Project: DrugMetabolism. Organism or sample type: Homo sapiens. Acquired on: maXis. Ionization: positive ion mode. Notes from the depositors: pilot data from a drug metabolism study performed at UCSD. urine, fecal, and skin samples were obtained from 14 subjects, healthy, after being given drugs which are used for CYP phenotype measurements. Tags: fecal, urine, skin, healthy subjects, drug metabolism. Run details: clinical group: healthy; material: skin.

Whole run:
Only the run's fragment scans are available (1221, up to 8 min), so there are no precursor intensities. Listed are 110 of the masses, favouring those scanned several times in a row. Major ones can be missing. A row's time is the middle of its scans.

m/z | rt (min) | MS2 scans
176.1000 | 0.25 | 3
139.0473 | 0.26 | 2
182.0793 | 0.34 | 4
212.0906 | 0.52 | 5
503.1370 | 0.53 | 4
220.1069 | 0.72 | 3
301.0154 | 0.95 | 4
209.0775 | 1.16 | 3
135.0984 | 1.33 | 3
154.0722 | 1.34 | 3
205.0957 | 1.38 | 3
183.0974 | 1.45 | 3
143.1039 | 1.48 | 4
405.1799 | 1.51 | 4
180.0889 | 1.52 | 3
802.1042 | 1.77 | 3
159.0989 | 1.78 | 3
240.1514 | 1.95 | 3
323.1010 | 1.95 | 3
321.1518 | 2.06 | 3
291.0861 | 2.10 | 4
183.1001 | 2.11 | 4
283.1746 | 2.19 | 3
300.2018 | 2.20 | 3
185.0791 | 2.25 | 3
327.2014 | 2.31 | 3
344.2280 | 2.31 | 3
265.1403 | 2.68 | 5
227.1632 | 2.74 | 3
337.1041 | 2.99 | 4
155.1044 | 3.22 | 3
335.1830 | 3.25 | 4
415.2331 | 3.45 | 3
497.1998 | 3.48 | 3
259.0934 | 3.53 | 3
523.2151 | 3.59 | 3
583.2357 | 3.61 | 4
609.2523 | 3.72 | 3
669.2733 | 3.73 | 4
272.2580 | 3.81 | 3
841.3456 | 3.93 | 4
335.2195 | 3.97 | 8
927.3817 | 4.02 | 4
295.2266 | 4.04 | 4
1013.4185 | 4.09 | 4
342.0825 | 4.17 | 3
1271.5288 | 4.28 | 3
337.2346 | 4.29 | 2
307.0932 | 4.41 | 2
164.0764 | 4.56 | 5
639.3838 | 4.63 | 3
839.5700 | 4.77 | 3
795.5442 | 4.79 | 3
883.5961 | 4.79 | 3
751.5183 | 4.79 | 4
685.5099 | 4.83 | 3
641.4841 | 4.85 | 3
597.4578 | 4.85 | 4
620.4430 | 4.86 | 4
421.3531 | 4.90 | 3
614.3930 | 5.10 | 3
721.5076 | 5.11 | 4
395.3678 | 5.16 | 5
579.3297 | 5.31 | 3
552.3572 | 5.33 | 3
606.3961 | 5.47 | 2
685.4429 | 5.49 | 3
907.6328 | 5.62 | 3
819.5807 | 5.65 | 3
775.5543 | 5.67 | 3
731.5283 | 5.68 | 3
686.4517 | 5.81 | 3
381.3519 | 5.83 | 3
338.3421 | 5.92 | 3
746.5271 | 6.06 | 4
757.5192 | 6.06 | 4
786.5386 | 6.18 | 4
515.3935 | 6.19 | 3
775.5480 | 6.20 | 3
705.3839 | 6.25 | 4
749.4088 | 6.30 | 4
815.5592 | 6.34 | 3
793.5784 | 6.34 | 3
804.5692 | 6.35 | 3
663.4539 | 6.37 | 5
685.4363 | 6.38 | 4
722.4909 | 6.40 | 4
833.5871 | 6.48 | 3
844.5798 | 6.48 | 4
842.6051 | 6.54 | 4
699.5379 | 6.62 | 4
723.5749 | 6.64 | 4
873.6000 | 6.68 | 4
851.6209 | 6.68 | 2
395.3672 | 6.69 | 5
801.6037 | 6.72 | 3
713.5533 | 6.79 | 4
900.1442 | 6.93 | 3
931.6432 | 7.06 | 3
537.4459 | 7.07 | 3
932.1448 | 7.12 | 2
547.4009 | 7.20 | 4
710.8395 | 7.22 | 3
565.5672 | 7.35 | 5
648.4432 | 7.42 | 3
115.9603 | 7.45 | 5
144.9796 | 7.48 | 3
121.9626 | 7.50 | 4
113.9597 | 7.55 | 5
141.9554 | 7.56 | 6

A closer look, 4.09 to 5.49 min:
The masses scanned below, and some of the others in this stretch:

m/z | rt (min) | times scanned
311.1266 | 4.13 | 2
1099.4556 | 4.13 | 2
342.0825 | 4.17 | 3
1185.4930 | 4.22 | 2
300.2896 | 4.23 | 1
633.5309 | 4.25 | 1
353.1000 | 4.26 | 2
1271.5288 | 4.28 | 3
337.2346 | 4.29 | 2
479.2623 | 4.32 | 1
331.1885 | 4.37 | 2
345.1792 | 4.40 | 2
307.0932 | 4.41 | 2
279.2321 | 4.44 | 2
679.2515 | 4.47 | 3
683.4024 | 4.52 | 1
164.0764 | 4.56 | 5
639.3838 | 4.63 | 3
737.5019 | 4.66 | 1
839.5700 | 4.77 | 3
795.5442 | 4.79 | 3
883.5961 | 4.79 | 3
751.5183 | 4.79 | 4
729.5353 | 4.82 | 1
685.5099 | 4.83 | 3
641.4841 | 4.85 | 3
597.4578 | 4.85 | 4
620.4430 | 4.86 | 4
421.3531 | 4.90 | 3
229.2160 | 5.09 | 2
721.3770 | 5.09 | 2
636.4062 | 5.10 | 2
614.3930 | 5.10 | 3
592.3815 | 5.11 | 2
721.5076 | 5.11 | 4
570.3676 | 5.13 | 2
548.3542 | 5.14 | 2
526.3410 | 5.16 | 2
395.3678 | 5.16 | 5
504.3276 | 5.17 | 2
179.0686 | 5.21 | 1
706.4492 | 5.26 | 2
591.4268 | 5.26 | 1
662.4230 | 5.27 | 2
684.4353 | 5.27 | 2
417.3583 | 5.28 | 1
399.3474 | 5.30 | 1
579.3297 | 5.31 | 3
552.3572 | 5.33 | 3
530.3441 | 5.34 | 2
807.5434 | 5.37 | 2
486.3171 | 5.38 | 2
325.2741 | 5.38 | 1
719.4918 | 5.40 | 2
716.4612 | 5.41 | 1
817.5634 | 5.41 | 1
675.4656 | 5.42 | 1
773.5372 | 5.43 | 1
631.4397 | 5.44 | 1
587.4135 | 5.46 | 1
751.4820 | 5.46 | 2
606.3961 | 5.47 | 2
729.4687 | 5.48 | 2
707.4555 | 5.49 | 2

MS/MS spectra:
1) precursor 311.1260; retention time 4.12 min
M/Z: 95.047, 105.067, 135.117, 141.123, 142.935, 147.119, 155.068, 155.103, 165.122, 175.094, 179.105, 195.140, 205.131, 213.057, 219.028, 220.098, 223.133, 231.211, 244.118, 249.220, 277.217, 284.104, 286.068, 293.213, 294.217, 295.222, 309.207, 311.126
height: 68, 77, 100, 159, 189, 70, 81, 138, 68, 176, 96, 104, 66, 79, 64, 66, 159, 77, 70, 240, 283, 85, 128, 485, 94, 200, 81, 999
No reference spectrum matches. Formula: undetermined. By mass alone: 135.117 C10H15+.

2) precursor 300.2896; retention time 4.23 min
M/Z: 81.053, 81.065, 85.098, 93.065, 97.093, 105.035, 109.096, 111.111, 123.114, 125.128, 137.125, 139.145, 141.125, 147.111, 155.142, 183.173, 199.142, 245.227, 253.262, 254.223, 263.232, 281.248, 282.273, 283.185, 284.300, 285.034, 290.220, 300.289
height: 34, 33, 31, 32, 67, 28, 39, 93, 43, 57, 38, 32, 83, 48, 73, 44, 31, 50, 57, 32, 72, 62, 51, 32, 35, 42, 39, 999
Ion formula probably C18H38NO2+.

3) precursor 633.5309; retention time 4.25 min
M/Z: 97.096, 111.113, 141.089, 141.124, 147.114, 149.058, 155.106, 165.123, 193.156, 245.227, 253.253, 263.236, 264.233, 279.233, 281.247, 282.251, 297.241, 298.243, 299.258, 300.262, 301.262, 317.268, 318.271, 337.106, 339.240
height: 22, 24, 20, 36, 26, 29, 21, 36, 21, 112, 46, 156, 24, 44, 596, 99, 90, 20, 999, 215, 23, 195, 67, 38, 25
The ion is C36H73O8+.
Fragment ions: m/z 245.227 C18H29+ | m/z 253.253 C17H33O+ | m/z 263.236 C18H31O+ | m/z 279.233 C18H31O2+ | m/z 281.247 C18H33O2+ | m/z 297.241 C18H33O3+ | m/z 299.258 C18H35O3+ | m/z 317.268 C18H37O4+

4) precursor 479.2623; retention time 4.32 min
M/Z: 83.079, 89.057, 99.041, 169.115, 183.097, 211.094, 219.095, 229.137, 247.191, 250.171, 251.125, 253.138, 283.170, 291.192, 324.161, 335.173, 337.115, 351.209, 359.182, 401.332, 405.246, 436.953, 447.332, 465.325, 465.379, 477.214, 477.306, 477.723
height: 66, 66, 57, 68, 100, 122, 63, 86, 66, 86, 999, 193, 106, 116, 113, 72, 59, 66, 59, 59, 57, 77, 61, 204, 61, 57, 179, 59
Tentatively Dibutyl maleate, CCCCOC(=O)C=CC(=O)OCCCC (C12H20O4, [2M+Na]+). This ion alone may not settle the call.
Fragment ions: m/z 99.041 C3H8NaO2+ | m/z 183.097 C8H16NaO3+ | m/z 247.191 C13H27O4+ | m/z 253.138 C12H22NaO4+ | m/z 351.209 C18H32NaO5+

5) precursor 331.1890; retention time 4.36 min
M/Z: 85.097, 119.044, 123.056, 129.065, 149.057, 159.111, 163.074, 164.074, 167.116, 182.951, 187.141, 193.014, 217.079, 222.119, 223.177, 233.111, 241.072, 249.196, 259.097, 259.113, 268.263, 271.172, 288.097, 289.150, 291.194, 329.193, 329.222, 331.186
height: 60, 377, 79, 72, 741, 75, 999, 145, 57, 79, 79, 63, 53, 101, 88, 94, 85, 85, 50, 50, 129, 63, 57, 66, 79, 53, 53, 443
Ion formula probably C20H27O4+. This scan alone may not settle the call.
Fragment ions: m/z 149.057 C9H9O2+ | m/z 163.074 C10H11O2+ | m/z 259.097 C15H15O4+ loss of C5H12 | m/z 331.186 precursor

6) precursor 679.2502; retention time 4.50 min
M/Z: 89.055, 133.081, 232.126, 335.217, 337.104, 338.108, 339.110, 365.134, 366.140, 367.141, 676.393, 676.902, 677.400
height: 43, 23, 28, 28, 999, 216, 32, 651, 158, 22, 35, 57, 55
Ion formula probably C38H40NaO10+. This ion alone may not settle the call.

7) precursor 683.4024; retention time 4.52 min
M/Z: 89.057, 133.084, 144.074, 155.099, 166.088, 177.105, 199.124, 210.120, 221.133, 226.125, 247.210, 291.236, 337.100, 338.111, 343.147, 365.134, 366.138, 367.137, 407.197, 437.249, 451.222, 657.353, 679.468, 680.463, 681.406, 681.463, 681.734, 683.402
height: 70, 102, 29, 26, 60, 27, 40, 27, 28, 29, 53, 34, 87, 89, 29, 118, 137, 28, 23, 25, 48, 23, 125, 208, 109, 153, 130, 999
Ion formula probably C42H55N2O6+. This ion alone may not settle the call.

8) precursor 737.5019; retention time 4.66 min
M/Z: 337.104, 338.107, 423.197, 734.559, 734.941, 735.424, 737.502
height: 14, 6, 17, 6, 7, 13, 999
Ion formula probably C36H74NaO13+. This scan alone may not settle the call.

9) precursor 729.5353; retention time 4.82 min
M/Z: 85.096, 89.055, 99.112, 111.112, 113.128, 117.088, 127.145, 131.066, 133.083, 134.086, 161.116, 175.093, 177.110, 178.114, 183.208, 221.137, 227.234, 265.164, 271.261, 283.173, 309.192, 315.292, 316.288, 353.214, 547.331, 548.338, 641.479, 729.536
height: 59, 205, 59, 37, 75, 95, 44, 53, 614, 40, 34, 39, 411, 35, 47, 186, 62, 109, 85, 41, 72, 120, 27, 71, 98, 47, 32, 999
Ion formula probably C37H77O13+. This scan alone may not settle the call.

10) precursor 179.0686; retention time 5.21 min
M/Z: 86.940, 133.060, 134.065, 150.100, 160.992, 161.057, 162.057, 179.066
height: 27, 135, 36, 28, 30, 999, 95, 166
[M+H]+ of C10H10O3; a weak lead is 4-Methoxycinnamic acid, COc1ccc(C=CC(=O)O)cc1 or something close to it. This scan alone may not settle the call.
Structure candidates for C10H10O3 [M+H]+, most likely first: 4-Methoxycinnamic acid, COc1ccc(C=CC(=O)O)cc1 (29%) | none of these (71%)
Fragment ions: m/z 161.057 C10H9O2+ loss of H2O

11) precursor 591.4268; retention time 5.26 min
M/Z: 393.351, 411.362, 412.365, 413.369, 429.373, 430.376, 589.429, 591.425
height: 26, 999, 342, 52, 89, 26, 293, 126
Likely formula C35H58O7 ([M+H]+, ion C35H59O7+).
Structure candidates for C35H58O7 [M+H]+, most likely first: CCC(CCC(C)C1CCC2C3C(=O)C=C4CC(OC5OC(CO)C(O)C(O)C5O)CCC4(C)C3CCC12C)C(C)C (47%) | none of these (53%)
Fragment ions: m/z 411.362 C29H47O+ | m/z 429.373 C29H49O2+ | m/z 591.425 precursor

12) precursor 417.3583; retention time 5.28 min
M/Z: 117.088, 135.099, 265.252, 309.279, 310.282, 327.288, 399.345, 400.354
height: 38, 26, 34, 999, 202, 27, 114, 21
Ion formula probably C24H49O5+. This ion alone may not settle the call. Some main peaks are unassigned, so the spectrum may be mixed.

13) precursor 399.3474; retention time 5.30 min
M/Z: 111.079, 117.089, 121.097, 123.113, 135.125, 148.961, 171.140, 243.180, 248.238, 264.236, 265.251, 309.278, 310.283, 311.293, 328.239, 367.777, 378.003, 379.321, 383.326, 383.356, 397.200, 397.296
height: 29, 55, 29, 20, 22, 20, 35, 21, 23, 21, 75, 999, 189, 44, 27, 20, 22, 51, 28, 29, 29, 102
[M+H]+ of C24H46O4; a weak lead is 2-(2-ethoxyethoxy)ethyl (Z)-octadec-9-enoate, CCCCCCCCC=CCCCCCCCC(=O)OCCOCCOCC or something close to it.
Fragment ions: m/z 117.089 C6H13O2+ | m/z 265.251 C18H33O+ | m/z 309.278 C20H37O2+ loss of C4H10O2 | m/z 311.293 C20H39O2+ loss of C4H8O2

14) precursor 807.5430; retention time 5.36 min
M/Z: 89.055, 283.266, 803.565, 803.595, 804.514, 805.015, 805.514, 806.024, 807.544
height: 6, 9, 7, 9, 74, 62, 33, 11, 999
Ion formula probably C40H80NaO14+.

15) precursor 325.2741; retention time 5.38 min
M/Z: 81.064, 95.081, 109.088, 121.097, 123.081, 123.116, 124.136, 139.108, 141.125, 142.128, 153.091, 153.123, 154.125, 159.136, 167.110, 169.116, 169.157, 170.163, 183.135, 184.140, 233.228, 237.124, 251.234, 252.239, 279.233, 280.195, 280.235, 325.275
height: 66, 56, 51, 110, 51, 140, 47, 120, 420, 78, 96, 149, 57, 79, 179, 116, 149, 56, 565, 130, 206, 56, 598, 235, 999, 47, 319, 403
Likely formula C20H36O3 ([M+H]+, ion C20H37O3+).
Fragment ions: m/z 123.081 C8H11O+ | m/z 123.116 C9H15+ | m/z 141.125 C9H17O+ | m/z 153.091 C9H13O2+ | m/z 159.136 C9H19O2+ | m/z 169.157 C11H21O+ | m/z 251.234 C17H31O+ loss of C3H6O2 | m/z 279.233 C18H31O2+ loss of C2H6O | m/z 325.275 precursor

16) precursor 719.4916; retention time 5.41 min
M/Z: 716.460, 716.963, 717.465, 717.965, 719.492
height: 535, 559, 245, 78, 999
Ion formula probably C36H72NaO12+. Some main peaks are unassigned, so the spectrum may be mixed.

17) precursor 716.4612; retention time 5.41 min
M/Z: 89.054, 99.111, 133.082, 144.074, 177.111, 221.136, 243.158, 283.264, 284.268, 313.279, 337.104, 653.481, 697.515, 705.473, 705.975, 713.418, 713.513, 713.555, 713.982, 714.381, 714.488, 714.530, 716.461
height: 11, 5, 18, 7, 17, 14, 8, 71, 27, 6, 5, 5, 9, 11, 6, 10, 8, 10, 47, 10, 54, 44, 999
Ion formula probably C34H70NO12S+. This scan alone may not settle the call.

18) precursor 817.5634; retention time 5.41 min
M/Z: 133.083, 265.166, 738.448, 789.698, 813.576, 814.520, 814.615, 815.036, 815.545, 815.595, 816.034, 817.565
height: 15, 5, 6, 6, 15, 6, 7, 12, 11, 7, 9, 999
Ion formula probably C46H83NaO8P+. This ion alone may not settle the call.

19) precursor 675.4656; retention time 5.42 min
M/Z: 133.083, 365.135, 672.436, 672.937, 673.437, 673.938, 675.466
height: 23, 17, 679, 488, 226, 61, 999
Ion formula probably C34H68NaO11+.

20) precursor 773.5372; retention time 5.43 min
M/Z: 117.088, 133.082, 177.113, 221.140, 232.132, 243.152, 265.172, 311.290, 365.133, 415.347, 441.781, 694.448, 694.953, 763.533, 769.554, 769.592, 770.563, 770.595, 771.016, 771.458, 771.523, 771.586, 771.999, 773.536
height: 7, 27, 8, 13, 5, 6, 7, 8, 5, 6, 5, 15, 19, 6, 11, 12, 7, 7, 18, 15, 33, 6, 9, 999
Ion formula probably C44H79NaO7P+. This ion alone may not settle the call.

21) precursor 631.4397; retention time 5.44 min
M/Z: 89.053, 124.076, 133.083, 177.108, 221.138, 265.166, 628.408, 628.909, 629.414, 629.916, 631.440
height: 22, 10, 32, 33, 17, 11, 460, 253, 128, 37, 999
Ion formula probably C32H64NaO10+.

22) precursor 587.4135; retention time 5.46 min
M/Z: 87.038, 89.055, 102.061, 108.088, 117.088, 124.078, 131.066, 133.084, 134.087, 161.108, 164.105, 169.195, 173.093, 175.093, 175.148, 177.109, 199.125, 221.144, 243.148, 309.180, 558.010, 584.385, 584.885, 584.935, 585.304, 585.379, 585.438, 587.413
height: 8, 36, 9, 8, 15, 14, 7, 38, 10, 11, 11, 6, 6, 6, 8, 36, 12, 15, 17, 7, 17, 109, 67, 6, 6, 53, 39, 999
Ion formula probably C30H60NaO9+.

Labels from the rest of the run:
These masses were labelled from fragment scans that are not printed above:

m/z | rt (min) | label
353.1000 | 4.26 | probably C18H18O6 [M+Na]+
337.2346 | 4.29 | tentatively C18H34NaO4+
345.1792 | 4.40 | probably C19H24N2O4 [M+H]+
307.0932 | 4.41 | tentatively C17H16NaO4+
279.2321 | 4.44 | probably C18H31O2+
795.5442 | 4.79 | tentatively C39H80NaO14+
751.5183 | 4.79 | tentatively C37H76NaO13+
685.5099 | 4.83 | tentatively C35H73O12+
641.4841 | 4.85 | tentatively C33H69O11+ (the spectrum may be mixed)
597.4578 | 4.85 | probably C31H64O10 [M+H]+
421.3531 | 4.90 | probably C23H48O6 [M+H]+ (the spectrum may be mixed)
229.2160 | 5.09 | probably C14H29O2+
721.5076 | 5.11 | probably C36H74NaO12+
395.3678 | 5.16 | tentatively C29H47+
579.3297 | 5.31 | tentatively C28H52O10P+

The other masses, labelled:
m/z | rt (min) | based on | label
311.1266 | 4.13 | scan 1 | not assigned
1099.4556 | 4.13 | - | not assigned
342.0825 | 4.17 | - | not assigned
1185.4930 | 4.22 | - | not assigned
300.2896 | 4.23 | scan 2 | tentatively C18H38NO2+
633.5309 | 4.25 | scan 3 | C36H73O8+
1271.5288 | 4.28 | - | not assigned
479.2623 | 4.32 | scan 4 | tentatively Dibutyl maleate, C12H20O4 [2M+Na]+, usually a lab contaminant
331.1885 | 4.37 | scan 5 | tentatively C20H27O4+
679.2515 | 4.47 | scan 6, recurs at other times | tentatively C38H40NaO10+ (perhaps background, or a peak's tail)
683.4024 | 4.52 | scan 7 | tentatively C42H55N2O6+
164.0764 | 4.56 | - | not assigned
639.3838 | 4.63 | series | likely a PEG-type polymer or detergent, in a series with steps of C2H4O
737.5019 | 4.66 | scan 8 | tentatively C36H74NaO13+
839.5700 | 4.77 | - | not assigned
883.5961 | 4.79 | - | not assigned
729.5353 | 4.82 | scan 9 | tentatively C37H77O13+
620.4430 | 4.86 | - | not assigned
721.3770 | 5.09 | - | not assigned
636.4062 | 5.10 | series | likely a PEG-type polymer or detergent, in a series with steps of C2H4O
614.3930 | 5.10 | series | likely a PEG-type polymer or detergent, in a series with steps of C2H4O
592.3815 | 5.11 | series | likely a PEG-type polymer or detergent, in a series with steps of C2H4O
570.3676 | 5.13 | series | likely a PEG-type polymer or detergent, in a series with steps of C2H4O
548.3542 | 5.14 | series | likely a PEG-type polymer or detergent, in a series with steps of C2H4O
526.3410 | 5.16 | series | likely a PEG-type polymer or detergent, in a series with steps of C2H4O
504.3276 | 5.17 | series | likely a PEG-type polymer or detergent, in a series with steps of C2H4O
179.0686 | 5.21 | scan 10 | tentatively 4-Methoxycinnamic acid or an isomer, C10H10O3 [M+H]+
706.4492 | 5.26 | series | likely a PEG-type polymer or detergent, in a series with steps of C2H4O
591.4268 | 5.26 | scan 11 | probably C35H58O7 [M+H]+
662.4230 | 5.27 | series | likely a PEG-type polymer or detergent, in a series with steps of C2H4O
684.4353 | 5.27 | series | likely a PEG-type polymer or detergent, in a series with steps of C2H4O
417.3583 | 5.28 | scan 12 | tentatively C24H49O5+ (the spectrum may be mixed)
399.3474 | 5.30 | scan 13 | tentatively 2-(2-ethoxyethoxy)ethyl (Z)-octadec-9-enoate or an isomer, C24H46O4 [M+H]+, usually a lab contaminant
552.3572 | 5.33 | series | likely a PEG-type polymer or detergent, in a series with steps of C2H4O
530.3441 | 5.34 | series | likely a PEG-type polymer or detergent, in a series with steps of C2H4O
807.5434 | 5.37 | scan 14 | tentatively C40H80NaO14+
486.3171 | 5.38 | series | likely a PEG-type polymer or detergent, in a series with steps of C2H4O
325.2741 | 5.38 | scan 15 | probably C20H36O3 [M+H]+
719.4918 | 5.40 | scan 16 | tentatively C36H72NaO12+ (the spectrum may be mixed)
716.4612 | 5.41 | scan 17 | tentatively C34H70NO12S+, in a PEG-type series, so probably a contaminant
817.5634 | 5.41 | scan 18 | tentatively C46H83NaO8P+
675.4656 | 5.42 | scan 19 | tentatively C34H68NaO11+
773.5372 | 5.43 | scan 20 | tentatively C44H79NaO7P+
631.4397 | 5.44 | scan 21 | tentatively C32H64NaO10+
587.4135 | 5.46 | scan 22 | tentatively C30H60NaO9+
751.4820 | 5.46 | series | likely a PEG-type polymer or detergent, in a series with steps of C2H4O
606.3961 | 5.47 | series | likely a PEG-type polymer or detergent, in a series with steps of C2H4O
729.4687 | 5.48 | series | likely a PEG-type polymer or detergent, in a series with steps of C2H4O
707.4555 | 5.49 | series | likely a PEG-type polymer or detergent, in a series with steps of C2H4O